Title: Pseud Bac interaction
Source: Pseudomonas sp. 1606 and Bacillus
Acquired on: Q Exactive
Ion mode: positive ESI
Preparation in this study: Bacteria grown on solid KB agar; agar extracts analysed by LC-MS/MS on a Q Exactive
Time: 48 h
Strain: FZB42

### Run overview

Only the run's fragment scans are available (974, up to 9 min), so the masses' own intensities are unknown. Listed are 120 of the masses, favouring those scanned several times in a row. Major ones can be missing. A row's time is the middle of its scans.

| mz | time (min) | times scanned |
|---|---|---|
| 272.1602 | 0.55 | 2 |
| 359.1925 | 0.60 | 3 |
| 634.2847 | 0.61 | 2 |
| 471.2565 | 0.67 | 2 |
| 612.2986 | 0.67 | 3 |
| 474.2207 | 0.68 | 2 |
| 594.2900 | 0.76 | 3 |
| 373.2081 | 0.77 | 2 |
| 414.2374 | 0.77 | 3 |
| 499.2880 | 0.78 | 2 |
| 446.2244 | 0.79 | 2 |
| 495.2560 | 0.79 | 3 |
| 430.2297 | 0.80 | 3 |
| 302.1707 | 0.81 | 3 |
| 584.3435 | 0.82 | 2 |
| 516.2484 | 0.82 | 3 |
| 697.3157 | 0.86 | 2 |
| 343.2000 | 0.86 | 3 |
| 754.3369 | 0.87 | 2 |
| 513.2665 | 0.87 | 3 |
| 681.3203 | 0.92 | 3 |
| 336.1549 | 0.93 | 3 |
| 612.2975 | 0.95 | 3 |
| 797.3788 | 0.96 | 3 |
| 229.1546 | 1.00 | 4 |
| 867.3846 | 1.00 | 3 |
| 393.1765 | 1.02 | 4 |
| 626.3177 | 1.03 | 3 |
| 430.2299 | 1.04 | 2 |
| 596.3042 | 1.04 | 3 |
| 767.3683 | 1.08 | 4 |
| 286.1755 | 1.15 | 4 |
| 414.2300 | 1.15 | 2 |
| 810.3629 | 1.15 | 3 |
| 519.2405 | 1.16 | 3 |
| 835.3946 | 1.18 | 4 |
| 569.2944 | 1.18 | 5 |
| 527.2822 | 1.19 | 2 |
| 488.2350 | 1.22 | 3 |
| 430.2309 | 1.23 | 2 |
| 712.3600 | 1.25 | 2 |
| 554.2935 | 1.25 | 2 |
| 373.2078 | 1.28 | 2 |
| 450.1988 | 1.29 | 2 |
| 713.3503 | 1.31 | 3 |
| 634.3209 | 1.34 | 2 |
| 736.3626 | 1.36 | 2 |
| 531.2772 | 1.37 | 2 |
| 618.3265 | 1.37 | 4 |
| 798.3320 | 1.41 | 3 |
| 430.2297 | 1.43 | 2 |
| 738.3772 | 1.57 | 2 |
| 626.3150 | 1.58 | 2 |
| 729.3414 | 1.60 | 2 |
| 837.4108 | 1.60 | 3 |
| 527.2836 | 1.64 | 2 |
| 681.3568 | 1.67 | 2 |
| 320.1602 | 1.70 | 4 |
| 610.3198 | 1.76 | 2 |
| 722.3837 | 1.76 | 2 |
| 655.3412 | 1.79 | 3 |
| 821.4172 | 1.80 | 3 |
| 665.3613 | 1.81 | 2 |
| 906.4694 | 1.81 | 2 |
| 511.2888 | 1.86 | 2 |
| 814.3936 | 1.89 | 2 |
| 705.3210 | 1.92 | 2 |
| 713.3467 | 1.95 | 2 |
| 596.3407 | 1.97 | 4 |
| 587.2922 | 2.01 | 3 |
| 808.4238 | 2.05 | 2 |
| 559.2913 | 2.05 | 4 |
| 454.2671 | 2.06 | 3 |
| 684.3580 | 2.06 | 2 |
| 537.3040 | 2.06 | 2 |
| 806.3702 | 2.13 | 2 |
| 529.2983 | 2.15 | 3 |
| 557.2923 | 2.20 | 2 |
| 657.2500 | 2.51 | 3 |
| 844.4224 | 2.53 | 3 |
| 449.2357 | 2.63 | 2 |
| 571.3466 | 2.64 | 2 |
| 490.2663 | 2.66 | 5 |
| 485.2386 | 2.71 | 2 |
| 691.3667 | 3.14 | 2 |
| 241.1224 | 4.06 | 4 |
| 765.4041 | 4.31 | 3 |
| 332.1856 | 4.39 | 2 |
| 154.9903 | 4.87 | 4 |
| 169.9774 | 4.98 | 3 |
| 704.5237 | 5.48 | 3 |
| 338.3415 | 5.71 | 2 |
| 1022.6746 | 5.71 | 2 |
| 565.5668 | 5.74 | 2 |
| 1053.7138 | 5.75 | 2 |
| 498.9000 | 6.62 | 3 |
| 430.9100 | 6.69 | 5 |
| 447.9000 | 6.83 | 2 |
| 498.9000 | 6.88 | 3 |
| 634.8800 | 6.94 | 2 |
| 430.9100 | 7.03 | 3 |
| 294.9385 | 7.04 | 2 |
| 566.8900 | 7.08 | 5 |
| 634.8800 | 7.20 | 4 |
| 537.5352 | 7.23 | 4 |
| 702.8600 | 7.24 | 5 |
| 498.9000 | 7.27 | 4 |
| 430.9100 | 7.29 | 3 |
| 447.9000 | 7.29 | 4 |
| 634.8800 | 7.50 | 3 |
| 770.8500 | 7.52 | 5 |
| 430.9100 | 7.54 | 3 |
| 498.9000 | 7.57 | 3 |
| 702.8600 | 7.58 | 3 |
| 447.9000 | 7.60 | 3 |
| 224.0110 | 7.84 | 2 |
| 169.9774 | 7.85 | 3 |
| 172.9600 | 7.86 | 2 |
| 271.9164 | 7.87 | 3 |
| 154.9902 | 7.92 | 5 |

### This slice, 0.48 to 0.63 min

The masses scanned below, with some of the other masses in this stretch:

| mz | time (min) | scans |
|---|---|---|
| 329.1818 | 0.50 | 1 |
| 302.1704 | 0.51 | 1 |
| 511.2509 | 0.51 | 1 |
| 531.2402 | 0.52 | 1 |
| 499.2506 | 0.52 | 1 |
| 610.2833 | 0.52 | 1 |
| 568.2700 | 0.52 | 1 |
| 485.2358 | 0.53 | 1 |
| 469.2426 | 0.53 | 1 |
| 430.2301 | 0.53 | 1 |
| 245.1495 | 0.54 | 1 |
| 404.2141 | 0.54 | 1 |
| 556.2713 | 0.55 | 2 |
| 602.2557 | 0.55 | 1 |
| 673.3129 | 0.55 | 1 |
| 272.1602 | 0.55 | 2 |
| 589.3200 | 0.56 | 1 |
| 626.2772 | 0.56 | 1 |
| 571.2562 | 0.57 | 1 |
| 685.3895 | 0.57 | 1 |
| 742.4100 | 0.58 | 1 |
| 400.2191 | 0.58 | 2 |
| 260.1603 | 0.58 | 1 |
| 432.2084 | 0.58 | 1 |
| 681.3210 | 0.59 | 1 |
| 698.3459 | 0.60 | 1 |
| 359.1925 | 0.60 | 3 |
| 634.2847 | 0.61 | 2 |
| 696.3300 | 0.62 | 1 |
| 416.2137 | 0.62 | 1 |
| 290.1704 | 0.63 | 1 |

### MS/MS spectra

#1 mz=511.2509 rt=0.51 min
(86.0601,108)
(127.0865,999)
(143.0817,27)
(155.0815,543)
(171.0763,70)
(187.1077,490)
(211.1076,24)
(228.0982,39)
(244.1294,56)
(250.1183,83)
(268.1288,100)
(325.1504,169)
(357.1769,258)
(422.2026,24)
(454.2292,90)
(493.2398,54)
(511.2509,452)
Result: Tentatively CC(NC(=O)C1CCCN1C(=O)CNC(=O)C1CC(O)CN1C(=O)C1CCCN1C(=O)CN)C(=O)O or a related isomer (C22H34N6O8, [M+H]+). Likely class: Polypeptides.
Peak formulas, by exact mass:
- 86.0601 = C4H8NO+
- 127.0865 = C6H11N2O+
- 155.0815 = C7H11N2O2+
- 171.0763 = C7H11N2O3+
- 187.1077 = C8H15N2O3+
- 244.1294 = C10H18N3O4+
- 250.1183 = C12H16N3O3+
- 268.1288 = C12H18N3O4+
- 325.1504 = C14H21N4O5+
- 357.1769 = C15H25N4O6+
- 454.2292 = C20H32N5O7+
- 493.2398 = C22H33N6O7+
- 511.2509 = precursor

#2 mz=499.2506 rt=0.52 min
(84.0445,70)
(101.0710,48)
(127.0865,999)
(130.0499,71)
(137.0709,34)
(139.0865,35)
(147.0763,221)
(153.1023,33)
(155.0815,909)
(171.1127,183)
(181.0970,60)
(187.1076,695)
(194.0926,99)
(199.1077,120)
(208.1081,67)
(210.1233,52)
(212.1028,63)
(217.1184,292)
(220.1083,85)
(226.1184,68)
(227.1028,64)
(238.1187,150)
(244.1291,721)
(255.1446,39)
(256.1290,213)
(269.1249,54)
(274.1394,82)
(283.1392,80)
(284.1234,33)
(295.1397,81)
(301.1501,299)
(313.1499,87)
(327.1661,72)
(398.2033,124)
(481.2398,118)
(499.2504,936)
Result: C21H35N6O8+; most likely C21H34N6O8 as [M+H]+. No structure assigned. Likely class: Polypeptides. This scan alone may not settle the call.
Peak formulas, by exact mass:
- 84.0445 = C4H6NO+
- 101.0710 = C4H9N2O+
- 127.0865 = C6H11N2O+
- 130.0499 = C5H8NO3+
- 147.0763 = C5H11N2O3+
- 155.0815 = C7H11N2O2+
- 171.1127 = C8H15N2O2+
- 181.0970 = C9H13N2O2+
- 187.1076 = C8H15N2O3+
- 194.0926 = C9H12N3O2+
- 199.1077 = C9H15N2O3+
- 208.1081 = C10H14N3O2+
- 210.1233 = C10H16N3O2+
- 212.1028 = C9H14N3O3+
- 217.1184 = C9H17N2O4+
- 220.1083 = C11H14N3O2+
- 226.1184 = C10H16N3O3+
- 227.1028 = C10H15N2O4+
- 238.1187 = C11H16N3O3+
- 244.1291 = C10H18N3O4+
- 256.1290 = C11H18N3O4+
- 269.1249 = C11H17N4O4+
- 274.1394 = C11H20N3O5+
- 301.1501 = C12H21N4O5+
- 313.1499 = C13H21N4O5+
- 327.1661 = C14H23N4O5+
- 398.2033 = C17H28N5O6+
- 481.2398 = C21H33N6O7+
- 499.2504 = precursor

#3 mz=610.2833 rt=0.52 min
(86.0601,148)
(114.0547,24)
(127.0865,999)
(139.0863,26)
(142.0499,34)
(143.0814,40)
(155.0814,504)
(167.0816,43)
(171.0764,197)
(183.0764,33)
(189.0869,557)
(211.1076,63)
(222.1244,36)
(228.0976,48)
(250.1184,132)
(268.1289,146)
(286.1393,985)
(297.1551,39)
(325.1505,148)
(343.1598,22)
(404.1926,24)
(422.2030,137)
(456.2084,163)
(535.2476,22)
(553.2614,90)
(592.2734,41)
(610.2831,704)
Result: Tentatively NCC(=O)N1CCCC1C(=O)N1CC(O)CC1C(=O)NCC(=O)N1CCCC1C(=O)N1CC(O)CC1C(=O)NCC(=O)O or a related isomer (C26H39N7O10, [M+H]+).
Peak formulas, by exact mass:
- 86.0601 = C4H8NO+
- 127.0865 = C6H11N2O+
- 143.0814 = C6H11N2O2+
- 155.0814 = C7H11N2O2+
- 167.0816 = C8H11N2O2+
- 171.0764 = C7H11N2O3+
- 189.0869 = C7H13N2O4+
- 211.1076 = C10H15N2O3+
- 228.0976 = C9H14N3O4+
- 250.1184 = C12H16N3O3+
- 268.1289 = C12H18N3O4+
- 286.1393 = C12H20N3O5+
- 456.2084 = C19H30N5O8+
- 553.2614 = C24H37N6O9+
- 592.2734 = C26H38N7O9+
- 610.2831 = precursor

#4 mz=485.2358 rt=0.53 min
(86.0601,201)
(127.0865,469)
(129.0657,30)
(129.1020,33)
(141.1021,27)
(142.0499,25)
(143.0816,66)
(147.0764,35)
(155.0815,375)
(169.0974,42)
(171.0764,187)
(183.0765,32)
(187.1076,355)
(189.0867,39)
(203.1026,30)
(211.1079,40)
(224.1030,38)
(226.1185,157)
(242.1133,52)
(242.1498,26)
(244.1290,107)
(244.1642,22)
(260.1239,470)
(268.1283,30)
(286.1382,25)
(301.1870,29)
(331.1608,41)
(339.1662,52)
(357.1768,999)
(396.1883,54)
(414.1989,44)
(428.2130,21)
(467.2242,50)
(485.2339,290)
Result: C20H33N6O8+; most likely C20H32N6O8 as [M+H]+. No structure assigned.
Peak formulas, by exact mass:
- 86.0601 = C4H8NO+
- 127.0865 = C6H11N2O+
- 143.0816 = C6H11N2O2+
- 155.0815 = C7H11N2O2+
- 169.0974 = C8H13N2O2+
- 171.0764 = C7H11N2O3+
- 187.1076 = C8H15N2O3+
- 226.1185 = C10H16N3O3+
- 242.1133 = C10H16N3O4+
- 244.1290 = C10H18N3O4+
- 260.1239 = C10H18N3O5+
- 331.1608 = C13H23N4O6+
- 339.1662 = C15H23N4O5+
- 357.1768 = C15H25N4O6+
- 396.1883 = C17H26N5O6+
- 414.1989 = C17H28N5O7+
- 467.2242 = C20H31N6O7+
- 485.2339 = precursor

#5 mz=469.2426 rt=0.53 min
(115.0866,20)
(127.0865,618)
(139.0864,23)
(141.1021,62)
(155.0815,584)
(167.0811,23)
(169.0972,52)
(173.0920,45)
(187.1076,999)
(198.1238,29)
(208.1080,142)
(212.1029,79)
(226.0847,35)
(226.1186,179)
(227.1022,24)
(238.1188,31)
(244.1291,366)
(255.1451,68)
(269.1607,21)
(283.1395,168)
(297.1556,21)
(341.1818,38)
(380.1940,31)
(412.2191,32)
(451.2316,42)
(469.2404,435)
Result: Tentatively CC(NC(=O)C1CCCN1C(=O)CNC(=O)C(C)NC(=O)C1CCCN1C(=O)CN)C(=O)O or a related isomer (C20H32N6O7, [M+H]+). Likely class: Polypeptides.
Peak formulas, by exact mass:
- 127.0865 = C6H11N2O+
- 141.1021 = C7H13N2O+
- 155.0815 = C7H11N2O2+
- 169.0972 = C8H13N2O2+
- 173.0920 = C7H13N2O3+
- 187.1076 = C8H15N2O3+
- 208.1080 = C10H14N3O2+
- 212.1029 = C9H14N3O3+
- 226.1186 = C10H16N3O3+
- 244.1291 = C10H18N3O4+
- 255.1451 = C11H19N4O3+
- 283.1395 = C12H19N4O4+
- 451.2316 = C20H31N6O6+
- 469.2404 = precursor

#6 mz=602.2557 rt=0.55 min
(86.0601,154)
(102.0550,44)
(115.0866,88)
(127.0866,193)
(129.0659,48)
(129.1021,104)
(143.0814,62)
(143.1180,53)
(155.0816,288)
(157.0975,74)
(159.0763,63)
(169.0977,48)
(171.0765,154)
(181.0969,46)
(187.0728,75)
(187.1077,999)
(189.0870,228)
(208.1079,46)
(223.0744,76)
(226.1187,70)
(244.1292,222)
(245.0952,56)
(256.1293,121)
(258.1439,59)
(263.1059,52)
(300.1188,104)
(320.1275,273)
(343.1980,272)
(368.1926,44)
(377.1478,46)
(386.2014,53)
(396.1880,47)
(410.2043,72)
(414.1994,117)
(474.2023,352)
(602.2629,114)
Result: By mass alone: 171.0765 C7H11N2O3+, 159.0763 C6H11N2O3+, 157.0975 C7H13N2O2+, 155.0816 C7H11N2O2+, 143.1180 C7H15N2O+, 143.0814 C6H11N2O2+, 129.1021 C6H13N2O+, 127.0866 C6H11N2O+, 115.0866 C5H11N2O+, 86.0601 C4H8NO+.

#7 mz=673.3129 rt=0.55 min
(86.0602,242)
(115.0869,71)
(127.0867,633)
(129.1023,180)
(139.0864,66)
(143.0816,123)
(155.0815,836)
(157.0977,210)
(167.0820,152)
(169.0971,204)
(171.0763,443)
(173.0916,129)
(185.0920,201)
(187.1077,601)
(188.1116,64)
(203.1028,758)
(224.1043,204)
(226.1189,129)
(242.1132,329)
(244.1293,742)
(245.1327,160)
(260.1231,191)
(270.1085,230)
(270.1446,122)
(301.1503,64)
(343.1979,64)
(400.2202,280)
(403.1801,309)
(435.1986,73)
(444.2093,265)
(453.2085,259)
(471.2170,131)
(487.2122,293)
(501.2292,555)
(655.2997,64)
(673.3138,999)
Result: By mass alone: 173.0916 C7H13N2O3+, 171.0763 C7H11N2O3+, 169.0971 C8H13N2O2+, 167.0820 C8H11N2O2+, 157.0977 C7H13N2O2+, 155.0815 C7H11N2O2+, 143.0816 C6H11N2O2+, 139.0864 C7H11N2O+, 129.1023 C6H13N2O+, 127.0867 C6H11N2O+, 115.0869 C5H11N2O+, 86.0602 C4H8NO+.

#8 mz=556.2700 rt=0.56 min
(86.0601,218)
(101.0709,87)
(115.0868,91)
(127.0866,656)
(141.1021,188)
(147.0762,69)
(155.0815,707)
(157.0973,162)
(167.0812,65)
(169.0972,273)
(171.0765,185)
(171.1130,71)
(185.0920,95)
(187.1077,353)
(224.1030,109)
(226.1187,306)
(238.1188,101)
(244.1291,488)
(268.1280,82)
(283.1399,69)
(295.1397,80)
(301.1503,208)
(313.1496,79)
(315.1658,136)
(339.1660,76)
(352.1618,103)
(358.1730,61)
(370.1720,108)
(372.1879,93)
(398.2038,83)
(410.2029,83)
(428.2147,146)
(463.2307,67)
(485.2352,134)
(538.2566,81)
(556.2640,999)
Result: Formula candidates: C22H42N3O13+ 0.41. By mass alone: 171.1130 C8H15N2O2+, 171.0765 C7H11N2O3+, 169.0972 C8H13N2O2+, 157.0973 C7H13N2O2+, 155.0815 C7H11N2O2+, 147.0762 C5H11N2O3+, 141.1021 C7H13N2O+, 127.0866 C6H11N2O+, 115.0868 C5H11N2O+, 101.0709 C4H9N2O+, 86.0601 C4H8NO+.

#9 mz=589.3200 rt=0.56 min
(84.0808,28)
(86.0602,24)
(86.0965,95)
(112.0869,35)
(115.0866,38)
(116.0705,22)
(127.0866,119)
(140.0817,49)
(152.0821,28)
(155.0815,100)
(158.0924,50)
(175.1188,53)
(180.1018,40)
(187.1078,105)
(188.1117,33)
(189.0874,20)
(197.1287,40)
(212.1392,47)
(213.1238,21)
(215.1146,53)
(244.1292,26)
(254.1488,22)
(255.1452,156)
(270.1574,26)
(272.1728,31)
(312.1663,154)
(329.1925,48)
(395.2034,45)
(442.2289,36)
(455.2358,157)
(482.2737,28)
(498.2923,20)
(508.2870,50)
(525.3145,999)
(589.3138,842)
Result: Formula candidates: C25H45N6O10+ 0.12. By mass alone: 155.0815 C7H11N2O2+, 127.0866 C6H11N2O+, 86.0965 C5H12N+.

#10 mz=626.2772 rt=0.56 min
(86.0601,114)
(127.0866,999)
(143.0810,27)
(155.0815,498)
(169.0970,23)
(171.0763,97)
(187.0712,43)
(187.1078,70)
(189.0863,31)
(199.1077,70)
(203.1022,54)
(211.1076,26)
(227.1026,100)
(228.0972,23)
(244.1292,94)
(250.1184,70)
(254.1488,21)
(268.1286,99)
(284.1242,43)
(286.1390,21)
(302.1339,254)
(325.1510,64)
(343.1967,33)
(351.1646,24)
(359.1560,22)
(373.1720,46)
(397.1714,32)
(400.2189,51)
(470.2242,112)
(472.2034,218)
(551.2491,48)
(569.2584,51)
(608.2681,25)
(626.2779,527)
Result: C26H40N7O11+; most likely C26H39N7O11 as [M+H]+. No structure assigned. Likely class: Polypeptides.
Peak formulas, by exact mass:
- 86.0601 = C4H8NO+
- 127.0866 = C6H11N2O+
- 155.0815 = C7H11N2O2+
- 171.0763 = C7H11N2O3+
- 187.0712 = C7H11N2O4+
- 187.1078 = C8H15N2O3+
- 199.1077 = C9H15N2O3+
- 203.1022 = C8H15N2O4+
- 227.1026 = C10H15N2O4+
- 244.1292 = C10H18N3O4+
- 250.1184 = C12H16N3O3+
- 268.1286 = C12H18N3O4+
- 284.1242 = C12H18N3O5+
- 302.1339 = C12H20N3O6+
- 325.1510 = C14H21N4O5+
- 470.2242 = C20H32N5O8+
- 472.2034 = C19H30N5O9+
- 626.2779 = precursor

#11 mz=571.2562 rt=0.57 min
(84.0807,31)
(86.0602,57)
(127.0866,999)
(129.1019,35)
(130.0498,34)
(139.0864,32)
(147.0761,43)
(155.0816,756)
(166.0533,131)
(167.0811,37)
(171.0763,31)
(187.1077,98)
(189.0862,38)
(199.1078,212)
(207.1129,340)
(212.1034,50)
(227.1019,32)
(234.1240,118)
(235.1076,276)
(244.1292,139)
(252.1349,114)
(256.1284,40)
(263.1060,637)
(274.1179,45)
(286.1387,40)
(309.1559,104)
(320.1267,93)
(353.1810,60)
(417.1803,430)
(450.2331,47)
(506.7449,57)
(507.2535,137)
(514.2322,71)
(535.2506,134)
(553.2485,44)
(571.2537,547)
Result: Formula candidates: C32H35N4O6+ 0.10. By mass alone: 155.0816 C7H11N2O2+, 127.0866 C6H11N2O+, 86.0602 C4H8NO+.

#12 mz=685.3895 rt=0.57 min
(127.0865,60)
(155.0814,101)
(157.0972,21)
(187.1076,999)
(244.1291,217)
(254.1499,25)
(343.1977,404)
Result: Tentative composition C30H53N8O10+.
Peak formulas, by exact mass:
- 127.0865 = C6H11N2O+
- 155.0814 = C7H11N2O2+
- 187.1076 = C8H15N2O3+
- 244.1291 = C10H18N3O4+
Candidates for C15H26N4O5 [2M+H]+, with the chance of each:
- 22% CC(NC(=O)C1CCCN1C(=O)CNC(=O)C(N)C(C)C)C(=O)O (in silico)
- 78% other

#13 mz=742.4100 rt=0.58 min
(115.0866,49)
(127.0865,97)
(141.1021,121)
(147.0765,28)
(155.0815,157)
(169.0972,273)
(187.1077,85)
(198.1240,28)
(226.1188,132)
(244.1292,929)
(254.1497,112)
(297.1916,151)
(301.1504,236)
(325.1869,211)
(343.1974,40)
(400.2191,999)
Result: By mass alone: 169.0972 C8H13N2O2+, 155.0815 C7H11N2O2+, 141.1021 C7H13N2O+, 127.0865 C6H11N2O+.

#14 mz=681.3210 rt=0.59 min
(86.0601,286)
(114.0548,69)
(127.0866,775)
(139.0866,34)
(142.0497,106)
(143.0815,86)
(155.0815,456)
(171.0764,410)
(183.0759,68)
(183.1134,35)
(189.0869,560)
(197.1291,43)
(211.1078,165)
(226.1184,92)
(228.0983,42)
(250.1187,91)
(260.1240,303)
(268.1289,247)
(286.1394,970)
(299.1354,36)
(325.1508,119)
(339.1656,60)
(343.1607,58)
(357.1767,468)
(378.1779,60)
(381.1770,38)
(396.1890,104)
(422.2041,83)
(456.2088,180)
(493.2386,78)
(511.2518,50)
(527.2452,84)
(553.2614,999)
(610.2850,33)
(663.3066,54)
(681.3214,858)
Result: C29H45N8O11+; most likely C29H44N8O11 as [M+H]+. No structure assigned.
Peak formulas, by exact mass:
- 86.0601 = C4H8NO+
- 114.0548 = C5H8NO2+
- 127.0866 = C6H11N2O+
- 142.0497 = C6H8NO3+
- 143.0815 = C6H11N2O2+
- 155.0815 = C7H11N2O2+
- 171.0764 = C7H11N2O3+
- 183.0759 = C8H11N2O3+
- 189.0869 = C7H13N2O4+
- 197.1291 = C10H17N2O2+
- 211.1078 = C10H15N2O3+
- 226.1184 = C10H16N3O3+
- 250.1187 = C12H16N3O3+
- 260.1240 = C10H18N3O5+
- 268.1289 = C12H18N3O4+
- 286.1394 = C12H20N3O5+
- 378.1779 = C17H24N5O5+
- 396.1890 = C17H26N5O6+
- 422.2041 = C19H28N5O6+
- 456.2088 = C19H30N5O8+
- 527.2452 = C22H35N6O9+
- 553.2614 = C24H37N6O9+
- 681.3214 = precursor

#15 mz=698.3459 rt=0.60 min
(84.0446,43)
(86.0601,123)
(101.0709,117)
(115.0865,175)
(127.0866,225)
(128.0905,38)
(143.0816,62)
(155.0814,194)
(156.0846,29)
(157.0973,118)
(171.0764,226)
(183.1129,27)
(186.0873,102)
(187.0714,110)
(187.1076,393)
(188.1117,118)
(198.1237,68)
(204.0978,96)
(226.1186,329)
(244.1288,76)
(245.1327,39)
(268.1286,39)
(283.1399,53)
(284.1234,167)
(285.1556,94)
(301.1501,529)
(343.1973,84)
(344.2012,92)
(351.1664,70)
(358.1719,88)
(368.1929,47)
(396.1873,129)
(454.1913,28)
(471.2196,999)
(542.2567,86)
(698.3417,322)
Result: C29H48N9O11+; most likely C29H47N9O11 as [M+H]+. No structure assigned.
Peak formulas, by exact mass:
- 84.0446 = C4H6NO+
- 86.0601 = C4H8NO+
- 101.0709 = C4H9N2O+
- 115.0865 = C5H11N2O+
- 127.0866 = C6H11N2O+
- 143.0816 = C6H11N2O2+
- 155.0814 = C7H11N2O2+
- 157.0973 = C7H13N2O2+
- 171.0764 = C7H11N2O3+
- 186.0873 = C7H12N3O3+
- 187.0714 = C7H11N2O4+
- 187.1076 = C8H15N2O3+
- 198.1237 = C9H16N3O2+
- 204.0978 = C7H14N3O4+
- 226.1186 = C10H16N3O3+
- 244.1288 = C10H18N3O4+
- 284.1234 = C12H18N3O5+
- 471.2196 = C19H31N6O8+
- 542.2567 = C22H36N7O9+
- 698.3417 = precursor

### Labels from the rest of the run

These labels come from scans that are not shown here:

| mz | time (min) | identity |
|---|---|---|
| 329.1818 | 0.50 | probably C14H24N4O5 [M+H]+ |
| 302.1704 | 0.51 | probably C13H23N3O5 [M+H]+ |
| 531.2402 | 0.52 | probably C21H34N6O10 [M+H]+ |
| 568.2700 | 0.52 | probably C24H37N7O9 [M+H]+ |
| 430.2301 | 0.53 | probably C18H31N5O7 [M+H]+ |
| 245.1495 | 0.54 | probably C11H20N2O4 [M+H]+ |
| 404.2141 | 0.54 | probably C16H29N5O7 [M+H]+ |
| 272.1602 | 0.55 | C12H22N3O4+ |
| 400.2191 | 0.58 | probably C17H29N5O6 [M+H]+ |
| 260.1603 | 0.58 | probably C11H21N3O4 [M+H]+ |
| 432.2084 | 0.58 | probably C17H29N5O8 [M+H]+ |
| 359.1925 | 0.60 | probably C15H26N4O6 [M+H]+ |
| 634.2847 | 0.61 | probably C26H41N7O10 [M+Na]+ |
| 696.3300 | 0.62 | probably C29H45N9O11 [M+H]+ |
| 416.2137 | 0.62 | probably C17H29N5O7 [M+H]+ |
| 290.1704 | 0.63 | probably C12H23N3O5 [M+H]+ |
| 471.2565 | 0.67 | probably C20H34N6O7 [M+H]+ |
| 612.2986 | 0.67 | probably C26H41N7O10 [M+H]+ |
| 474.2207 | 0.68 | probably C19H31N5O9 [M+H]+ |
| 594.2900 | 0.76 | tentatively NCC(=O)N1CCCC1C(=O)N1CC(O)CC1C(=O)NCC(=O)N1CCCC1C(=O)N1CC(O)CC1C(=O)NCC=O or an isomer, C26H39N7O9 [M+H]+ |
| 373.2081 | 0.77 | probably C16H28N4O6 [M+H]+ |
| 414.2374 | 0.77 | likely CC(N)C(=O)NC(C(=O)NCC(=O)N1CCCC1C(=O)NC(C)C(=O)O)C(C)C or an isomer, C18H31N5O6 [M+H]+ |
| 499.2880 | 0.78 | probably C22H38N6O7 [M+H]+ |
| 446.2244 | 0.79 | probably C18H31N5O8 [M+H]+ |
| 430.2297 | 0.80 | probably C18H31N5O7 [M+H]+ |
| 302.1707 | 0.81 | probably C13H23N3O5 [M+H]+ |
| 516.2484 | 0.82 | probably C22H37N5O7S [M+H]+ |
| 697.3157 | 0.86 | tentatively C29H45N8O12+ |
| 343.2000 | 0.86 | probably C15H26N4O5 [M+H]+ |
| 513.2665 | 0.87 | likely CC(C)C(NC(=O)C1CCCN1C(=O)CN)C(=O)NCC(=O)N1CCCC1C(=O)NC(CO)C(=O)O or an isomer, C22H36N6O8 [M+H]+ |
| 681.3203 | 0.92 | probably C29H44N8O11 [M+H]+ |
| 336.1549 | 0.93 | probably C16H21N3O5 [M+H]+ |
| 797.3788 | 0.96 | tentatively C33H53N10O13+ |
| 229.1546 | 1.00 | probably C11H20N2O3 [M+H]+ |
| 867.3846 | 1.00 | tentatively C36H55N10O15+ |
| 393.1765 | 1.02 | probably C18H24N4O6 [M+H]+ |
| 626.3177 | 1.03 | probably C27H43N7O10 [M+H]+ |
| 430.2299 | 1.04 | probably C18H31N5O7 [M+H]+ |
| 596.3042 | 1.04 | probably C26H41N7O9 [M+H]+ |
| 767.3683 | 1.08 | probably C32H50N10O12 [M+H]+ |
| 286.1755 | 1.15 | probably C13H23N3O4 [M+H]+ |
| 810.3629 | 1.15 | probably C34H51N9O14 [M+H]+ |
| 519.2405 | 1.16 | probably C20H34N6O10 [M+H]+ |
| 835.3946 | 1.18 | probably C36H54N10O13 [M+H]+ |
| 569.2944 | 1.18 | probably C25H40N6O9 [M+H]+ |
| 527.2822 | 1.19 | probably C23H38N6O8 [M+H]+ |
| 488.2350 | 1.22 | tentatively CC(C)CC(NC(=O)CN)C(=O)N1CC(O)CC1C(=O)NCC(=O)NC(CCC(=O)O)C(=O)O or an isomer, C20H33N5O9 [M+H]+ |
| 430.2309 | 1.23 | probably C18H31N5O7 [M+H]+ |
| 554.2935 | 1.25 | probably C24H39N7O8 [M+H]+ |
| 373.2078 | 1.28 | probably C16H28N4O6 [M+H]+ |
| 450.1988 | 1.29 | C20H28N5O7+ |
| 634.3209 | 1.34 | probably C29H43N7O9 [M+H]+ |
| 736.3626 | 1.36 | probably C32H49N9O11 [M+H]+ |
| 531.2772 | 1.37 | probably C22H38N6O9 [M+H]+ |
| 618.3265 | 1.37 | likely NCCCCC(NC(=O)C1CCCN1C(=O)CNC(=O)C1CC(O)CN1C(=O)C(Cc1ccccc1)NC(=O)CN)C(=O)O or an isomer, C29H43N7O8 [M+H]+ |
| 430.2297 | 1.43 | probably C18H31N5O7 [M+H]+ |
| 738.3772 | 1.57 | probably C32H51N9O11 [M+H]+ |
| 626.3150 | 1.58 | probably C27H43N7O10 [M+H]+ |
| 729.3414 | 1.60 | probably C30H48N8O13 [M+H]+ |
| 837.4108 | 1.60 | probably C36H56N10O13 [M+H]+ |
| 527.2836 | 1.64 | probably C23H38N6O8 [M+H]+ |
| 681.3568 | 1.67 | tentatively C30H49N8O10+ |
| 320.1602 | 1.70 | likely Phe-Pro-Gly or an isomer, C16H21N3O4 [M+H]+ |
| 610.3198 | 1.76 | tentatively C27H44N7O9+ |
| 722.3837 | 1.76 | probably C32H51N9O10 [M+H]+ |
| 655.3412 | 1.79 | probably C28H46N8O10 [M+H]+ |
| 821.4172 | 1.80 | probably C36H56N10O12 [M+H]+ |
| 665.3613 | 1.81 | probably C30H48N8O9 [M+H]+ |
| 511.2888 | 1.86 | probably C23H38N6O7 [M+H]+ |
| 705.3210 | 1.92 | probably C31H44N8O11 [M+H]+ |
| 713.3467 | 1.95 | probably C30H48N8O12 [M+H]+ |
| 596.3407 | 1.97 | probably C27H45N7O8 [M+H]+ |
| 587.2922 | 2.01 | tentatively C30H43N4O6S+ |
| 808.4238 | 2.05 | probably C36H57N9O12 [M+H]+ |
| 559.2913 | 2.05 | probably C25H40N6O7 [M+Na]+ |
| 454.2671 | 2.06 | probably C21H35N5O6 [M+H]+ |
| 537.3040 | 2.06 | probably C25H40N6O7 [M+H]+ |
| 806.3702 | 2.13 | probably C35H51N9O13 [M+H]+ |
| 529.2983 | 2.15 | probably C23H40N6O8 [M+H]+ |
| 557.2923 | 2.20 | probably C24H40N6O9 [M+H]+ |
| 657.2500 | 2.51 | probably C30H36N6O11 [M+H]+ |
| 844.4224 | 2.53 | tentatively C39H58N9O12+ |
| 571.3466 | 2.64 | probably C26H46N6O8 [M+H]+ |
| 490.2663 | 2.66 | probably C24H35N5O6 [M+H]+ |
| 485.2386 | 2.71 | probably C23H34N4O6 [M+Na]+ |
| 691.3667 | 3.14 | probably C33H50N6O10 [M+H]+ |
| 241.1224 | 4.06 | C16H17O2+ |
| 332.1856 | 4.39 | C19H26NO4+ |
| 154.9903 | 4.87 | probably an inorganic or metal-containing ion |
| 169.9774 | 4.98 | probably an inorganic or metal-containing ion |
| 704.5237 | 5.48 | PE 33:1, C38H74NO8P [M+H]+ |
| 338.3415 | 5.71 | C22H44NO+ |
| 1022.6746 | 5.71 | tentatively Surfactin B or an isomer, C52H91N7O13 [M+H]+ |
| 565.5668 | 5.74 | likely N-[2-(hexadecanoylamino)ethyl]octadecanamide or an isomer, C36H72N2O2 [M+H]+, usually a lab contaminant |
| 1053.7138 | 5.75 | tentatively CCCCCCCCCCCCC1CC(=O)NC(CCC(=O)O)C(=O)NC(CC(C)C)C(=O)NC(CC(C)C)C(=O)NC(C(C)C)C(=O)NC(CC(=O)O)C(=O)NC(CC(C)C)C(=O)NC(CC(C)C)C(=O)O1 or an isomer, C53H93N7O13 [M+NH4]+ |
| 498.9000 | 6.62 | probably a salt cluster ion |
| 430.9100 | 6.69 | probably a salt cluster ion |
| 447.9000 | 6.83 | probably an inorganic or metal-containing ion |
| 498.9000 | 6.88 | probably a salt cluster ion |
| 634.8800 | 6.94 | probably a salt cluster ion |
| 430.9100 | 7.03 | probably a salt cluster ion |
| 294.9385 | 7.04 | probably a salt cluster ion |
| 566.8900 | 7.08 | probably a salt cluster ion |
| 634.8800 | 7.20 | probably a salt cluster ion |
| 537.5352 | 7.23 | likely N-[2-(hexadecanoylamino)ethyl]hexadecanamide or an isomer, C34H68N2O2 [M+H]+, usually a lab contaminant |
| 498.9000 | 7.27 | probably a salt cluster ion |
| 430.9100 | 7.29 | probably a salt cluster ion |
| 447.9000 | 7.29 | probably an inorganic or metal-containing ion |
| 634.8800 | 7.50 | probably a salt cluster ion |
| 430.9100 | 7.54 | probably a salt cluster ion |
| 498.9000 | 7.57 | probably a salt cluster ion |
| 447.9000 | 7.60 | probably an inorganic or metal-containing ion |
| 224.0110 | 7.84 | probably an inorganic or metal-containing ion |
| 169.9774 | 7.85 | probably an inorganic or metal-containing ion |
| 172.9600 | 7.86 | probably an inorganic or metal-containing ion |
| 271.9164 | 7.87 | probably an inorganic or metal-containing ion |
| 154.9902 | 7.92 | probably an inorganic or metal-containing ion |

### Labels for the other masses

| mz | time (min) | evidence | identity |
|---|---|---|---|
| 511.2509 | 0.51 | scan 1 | tentatively CC(NC(=O)C1CCCN1C(=O)CNC(=O)C1CC(O)CN1C(=O)C1CCCN1C(=O)CN)C(=O)O or an isomer, C22H34N6O8 [M+H]+ |
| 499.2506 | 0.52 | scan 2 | probably C21H34N6O8 [M+H]+ |
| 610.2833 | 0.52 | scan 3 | tentatively NCC(=O)N1CCCC1C(=O)N1CC(O)CC1C(=O)NCC(=O)N1CCCC1C(=O)N1CC(O)CC1C(=O)NCC(=O)O or an isomer, C26H39N7O10 [M+H]+ |
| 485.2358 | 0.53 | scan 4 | probably C20H32N6O8 [M+H]+ |
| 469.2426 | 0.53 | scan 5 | tentatively CC(NC(=O)C1CCCN1C(=O)CNC(=O)C(C)NC(=O)C1CCCN1C(=O)CN)C(=O)O or an isomer, C20H32N6O7 [M+H]+ |
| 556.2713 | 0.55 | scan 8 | unlabelled |
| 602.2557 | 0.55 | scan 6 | unlabelled |
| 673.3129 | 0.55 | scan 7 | unlabelled |
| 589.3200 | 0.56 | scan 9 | unlabelled |
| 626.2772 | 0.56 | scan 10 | probably C26H39N7O11 [M+H]+ |
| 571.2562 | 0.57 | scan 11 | unlabelled |
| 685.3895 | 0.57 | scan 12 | tentatively C30H53N8O10+ |
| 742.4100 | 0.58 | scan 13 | unlabelled |
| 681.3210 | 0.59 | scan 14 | probably C29H44N8O11 [M+H]+ |
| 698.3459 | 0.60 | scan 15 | probably C29H47N9O11 [M+H]+ |
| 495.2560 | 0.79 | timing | probably [M+H-H2O]+ of the molecule that gives 513.2665 (C22H36N6O8) |
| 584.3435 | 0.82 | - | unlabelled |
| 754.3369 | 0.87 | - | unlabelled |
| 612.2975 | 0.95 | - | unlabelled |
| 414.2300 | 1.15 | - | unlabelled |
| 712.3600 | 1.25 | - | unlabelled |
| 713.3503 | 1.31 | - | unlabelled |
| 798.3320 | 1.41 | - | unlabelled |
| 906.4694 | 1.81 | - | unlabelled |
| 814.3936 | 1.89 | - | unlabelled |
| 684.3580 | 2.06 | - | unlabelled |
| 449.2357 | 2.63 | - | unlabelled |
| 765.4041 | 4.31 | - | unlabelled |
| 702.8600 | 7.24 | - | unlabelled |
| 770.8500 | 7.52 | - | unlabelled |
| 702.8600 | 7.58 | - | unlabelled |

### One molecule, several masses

- At 0.87 min, 2 masses probably come from one molecule, likely CC(C)C(NC(=O)C1CCCN1C(=O)CN)C(=O)NCC(=O)N1CCCC1C(=O)NC(CO)C(=O)O or an isomer (C22H36N6O8): 513.2665 [M+H]+ and 495.2560 [M+H-H2O]+.